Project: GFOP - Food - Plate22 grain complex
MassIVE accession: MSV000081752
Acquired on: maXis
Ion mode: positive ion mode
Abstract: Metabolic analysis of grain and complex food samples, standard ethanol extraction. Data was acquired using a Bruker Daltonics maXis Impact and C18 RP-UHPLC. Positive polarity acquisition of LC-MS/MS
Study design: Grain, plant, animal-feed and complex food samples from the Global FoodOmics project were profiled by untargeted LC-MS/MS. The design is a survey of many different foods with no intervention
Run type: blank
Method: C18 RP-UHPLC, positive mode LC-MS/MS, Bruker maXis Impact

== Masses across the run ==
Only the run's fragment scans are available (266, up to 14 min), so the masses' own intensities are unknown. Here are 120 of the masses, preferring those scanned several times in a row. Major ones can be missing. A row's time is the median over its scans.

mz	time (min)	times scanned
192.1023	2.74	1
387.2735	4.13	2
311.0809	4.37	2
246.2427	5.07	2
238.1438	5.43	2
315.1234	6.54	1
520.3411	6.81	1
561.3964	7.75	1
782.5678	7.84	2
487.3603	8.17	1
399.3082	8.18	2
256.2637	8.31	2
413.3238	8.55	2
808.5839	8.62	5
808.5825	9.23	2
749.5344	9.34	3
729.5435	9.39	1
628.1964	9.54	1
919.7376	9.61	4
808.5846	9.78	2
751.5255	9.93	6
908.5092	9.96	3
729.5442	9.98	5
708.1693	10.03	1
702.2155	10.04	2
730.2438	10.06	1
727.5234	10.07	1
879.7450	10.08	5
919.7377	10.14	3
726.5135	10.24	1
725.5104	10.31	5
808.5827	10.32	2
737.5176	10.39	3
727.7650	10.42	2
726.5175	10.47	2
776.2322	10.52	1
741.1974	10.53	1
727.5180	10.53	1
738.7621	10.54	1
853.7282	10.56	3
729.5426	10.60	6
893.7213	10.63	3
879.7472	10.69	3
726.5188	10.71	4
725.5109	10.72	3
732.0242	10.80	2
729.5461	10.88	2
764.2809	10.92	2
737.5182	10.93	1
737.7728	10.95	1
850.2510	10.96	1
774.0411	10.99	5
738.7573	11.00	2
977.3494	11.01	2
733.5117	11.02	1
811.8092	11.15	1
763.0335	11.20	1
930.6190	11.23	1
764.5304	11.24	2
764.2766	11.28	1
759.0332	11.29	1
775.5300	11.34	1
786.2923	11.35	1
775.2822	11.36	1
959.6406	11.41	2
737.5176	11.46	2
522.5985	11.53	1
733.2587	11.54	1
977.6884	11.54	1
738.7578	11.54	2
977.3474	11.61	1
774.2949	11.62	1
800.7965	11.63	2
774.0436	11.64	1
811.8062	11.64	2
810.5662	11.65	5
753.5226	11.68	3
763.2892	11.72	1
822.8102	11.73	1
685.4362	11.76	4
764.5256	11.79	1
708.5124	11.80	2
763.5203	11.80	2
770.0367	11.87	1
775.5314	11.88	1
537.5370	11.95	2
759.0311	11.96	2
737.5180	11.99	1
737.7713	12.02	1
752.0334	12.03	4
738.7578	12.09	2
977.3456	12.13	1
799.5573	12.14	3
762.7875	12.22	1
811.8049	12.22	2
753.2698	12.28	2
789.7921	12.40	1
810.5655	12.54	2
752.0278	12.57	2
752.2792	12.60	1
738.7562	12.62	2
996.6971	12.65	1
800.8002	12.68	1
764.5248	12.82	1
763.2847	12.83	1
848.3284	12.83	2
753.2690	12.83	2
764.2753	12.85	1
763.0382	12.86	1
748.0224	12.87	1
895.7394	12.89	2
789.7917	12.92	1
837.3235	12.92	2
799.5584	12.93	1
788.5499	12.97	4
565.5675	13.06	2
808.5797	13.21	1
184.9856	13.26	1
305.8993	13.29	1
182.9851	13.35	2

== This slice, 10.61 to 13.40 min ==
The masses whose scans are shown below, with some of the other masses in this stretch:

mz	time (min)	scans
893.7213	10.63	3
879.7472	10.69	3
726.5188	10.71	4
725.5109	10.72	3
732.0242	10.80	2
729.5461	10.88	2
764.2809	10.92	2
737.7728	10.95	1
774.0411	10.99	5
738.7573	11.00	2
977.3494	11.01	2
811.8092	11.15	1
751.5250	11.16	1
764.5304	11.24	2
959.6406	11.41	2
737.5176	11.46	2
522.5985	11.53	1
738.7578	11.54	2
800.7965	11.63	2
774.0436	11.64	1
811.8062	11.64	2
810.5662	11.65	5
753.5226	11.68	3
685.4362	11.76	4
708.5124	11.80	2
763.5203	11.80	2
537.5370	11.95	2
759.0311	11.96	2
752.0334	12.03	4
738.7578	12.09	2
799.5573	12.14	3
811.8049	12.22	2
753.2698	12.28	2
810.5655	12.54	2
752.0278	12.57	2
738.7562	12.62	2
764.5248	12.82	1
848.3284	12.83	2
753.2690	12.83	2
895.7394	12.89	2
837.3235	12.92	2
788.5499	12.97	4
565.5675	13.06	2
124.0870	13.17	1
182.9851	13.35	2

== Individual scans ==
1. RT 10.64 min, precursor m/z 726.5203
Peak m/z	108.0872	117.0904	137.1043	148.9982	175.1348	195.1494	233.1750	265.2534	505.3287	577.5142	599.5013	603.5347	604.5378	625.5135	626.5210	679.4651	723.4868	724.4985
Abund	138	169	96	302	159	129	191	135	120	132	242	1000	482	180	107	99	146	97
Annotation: Unassigned.

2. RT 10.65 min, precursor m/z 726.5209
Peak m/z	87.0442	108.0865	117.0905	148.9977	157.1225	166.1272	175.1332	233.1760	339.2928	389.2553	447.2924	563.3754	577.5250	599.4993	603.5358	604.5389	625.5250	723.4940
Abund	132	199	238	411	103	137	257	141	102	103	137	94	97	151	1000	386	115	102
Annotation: Small ions: 157.1225 C9H17O2+, 87.0442 C4H7O2+.

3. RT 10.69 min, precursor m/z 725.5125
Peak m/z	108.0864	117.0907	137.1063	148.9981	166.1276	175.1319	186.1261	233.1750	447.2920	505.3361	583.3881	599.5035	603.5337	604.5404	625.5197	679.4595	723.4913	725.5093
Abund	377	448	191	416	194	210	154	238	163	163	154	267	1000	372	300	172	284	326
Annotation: Ion formula C41H74O8P+; adduct and structure open. This scan alone may not settle the call.

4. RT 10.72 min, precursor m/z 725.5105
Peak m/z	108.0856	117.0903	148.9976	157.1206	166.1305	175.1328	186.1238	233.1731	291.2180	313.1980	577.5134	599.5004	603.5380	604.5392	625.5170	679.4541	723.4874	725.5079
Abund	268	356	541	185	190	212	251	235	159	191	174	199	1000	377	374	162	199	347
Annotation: Ion formula C41H74O8P+; adduct and structure open. This scan alone may not settle the call.

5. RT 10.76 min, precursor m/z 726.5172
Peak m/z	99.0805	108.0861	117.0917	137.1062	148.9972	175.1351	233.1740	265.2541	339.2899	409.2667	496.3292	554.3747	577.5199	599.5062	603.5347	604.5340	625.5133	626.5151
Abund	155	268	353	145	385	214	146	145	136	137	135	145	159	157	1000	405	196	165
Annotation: Small ions: 117.0917 C6H13O2+, 99.0805 C6H11O+.

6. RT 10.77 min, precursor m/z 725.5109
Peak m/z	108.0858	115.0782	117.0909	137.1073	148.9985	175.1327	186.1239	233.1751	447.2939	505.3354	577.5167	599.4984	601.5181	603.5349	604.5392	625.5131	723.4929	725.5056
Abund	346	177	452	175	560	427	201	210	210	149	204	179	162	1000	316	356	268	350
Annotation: Ion formula C41H74O8P+; adduct and structure open. This scan alone may not settle the call.

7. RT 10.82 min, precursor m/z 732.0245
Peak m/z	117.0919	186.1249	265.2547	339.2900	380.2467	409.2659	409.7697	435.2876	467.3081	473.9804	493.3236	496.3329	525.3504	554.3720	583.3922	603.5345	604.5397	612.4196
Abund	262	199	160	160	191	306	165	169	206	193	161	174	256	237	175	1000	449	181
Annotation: Small ions: 117.0919 C6H13O2+.

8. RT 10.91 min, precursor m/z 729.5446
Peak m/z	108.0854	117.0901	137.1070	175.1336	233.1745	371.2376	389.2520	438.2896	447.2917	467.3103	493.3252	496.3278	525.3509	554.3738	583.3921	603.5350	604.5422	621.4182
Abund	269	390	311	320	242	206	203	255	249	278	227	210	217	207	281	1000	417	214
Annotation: C41H78O8P+; most likely C41H77O8P as [M+H]+. No structure assigned.

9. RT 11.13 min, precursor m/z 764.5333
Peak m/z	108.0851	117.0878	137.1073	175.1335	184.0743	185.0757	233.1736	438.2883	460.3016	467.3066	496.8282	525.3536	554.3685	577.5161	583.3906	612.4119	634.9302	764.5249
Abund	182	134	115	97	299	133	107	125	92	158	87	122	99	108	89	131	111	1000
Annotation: Small ions: 137.1073 C8H13N2+.

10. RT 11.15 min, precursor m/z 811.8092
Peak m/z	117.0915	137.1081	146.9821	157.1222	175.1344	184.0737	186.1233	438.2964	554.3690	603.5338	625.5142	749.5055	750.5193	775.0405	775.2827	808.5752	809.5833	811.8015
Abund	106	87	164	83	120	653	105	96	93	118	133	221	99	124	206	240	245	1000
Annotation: Small ions: 137.1081 C8H13N2+, 117.0915 C6H13O2+.

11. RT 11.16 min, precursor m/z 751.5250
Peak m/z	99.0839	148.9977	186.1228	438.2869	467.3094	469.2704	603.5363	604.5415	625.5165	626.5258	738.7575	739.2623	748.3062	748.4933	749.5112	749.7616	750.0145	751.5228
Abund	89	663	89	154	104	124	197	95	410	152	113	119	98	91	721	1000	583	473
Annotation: Tentative composition C41H77NaO8P+.

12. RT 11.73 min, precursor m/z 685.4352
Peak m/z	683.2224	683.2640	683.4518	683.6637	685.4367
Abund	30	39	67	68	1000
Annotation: Tentative composition C37H67O7P2+. This scan alone may not settle the call.

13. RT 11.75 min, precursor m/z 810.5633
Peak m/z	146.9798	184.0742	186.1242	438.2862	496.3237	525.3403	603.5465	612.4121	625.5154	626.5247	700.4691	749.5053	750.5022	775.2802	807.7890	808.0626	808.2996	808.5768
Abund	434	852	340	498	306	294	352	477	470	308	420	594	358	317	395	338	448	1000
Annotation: Tentative composition C45H81NO9P+.

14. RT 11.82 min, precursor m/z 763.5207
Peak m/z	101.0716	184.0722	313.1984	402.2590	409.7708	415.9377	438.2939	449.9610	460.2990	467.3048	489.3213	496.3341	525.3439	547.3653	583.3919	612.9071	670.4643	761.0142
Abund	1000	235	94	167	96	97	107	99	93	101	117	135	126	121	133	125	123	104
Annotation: Small ions: 101.0716 C4H9N2O+.

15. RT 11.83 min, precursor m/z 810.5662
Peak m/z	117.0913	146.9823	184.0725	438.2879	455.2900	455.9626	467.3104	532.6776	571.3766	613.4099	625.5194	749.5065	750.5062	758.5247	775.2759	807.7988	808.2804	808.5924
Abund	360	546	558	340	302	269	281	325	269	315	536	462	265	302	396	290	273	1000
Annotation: Small ions: 117.0913 C6H13O2+.

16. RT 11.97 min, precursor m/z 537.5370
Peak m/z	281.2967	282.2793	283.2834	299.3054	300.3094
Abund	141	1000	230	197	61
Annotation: [M+H]+ of C34H68N2O2; a weak lead is N-[2-(hexadecanoylamino)ethyl]hexadecanamide, CCCCCCCCCCCCCCCC(=O)NCCNC(=O)CCCCCCCCCCCCCCC or something close to it. Confidence 0.68.
Fragment ions:
m/z 281.2967 C18H37N2+
m/z 282.2793 C18H36NO+
m/z 299.3054 C18H39N2O+

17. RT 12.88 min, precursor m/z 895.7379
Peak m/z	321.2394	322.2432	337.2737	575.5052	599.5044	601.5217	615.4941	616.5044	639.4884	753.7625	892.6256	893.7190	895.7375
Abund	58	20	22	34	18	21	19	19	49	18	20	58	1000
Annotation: Tentative composition C57H99O7+. Another ion of the same compound would help confirm this.

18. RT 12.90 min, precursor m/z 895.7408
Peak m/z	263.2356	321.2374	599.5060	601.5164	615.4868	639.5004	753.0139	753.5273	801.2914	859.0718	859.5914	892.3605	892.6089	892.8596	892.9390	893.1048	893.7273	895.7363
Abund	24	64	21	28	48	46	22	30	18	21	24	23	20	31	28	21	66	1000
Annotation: Tentative composition C57H99O7+. Another ion of the same compound would help confirm this.

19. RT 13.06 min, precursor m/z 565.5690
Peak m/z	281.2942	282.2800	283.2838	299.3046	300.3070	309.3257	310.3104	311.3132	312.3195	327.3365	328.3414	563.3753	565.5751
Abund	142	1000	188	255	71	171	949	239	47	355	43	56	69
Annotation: Likely N-[2-(hexadecanoylamino)ethyl]octadecanamide, CCCCCCCCCCCCCCCCCC(=O)NCCNC(=O)CCCCCCCCCCCCCCC or a close isomer (C36H72N2O2, [M+H]+). Confidence 0.73.
Fragment ions:
m/z 281.2942 C18H37N2+
m/z 282.2800 C18H36NO+
m/z 299.3046 C18H39N2O+
m/z 309.3257 C20H41N2+
m/z 310.3104 C20H40NO+
m/z 327.3365 C20H43N2O+

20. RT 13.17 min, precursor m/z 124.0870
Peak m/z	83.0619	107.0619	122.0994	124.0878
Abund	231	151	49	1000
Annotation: Ion formula C6H10N3+; adduct and structure open.

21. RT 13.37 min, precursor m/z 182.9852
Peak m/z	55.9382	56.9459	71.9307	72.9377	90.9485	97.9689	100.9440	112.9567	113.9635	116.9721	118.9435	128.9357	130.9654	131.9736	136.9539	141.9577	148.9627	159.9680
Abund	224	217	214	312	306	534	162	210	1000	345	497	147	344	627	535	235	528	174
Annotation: Likely inorganic or metal-containing ion. Confidence 0.80.

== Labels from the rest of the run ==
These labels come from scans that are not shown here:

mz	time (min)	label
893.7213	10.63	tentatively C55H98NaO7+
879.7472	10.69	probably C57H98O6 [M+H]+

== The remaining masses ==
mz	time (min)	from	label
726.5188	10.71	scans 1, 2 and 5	unassigned
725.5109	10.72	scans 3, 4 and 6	probably C41H74O8P+
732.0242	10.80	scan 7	unassigned
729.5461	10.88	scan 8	probably C41H77O8P [M+H]+
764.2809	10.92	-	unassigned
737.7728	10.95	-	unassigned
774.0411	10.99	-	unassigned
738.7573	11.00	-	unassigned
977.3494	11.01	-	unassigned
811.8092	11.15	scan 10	unassigned
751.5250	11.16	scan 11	tentatively C41H77NaO8P+
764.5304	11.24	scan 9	unassigned
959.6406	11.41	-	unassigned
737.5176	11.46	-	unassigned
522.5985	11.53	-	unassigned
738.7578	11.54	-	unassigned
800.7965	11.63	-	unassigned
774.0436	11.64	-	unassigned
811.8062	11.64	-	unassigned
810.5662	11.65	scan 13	tentatively C45H81NO9P+
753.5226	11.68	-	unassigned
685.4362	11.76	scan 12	tentatively C37H67O7P2+
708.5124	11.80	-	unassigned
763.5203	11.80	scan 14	unassigned
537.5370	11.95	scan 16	tentatively N-[2-(hexadecanoylamino)ethyl]hexadecanamide or an isomer, C34H68N2O2 [M+H]+, usually a lab contaminant
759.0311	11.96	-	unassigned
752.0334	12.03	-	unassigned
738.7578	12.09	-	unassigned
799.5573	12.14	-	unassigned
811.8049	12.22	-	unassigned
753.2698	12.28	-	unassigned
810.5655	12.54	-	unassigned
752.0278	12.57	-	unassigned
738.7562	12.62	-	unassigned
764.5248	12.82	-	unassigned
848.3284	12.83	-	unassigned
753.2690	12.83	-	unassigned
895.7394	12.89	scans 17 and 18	tentatively C57H99O7+
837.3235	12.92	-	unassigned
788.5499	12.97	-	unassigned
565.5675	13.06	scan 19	likely N-[2-(hexadecanoylamino)ethyl]octadecanamide or an isomer, C36H72N2O2 [M+H]+, usually a lab contaminant
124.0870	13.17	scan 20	probably C6H10N3+
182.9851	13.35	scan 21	probably an inorganic or metal-containing ion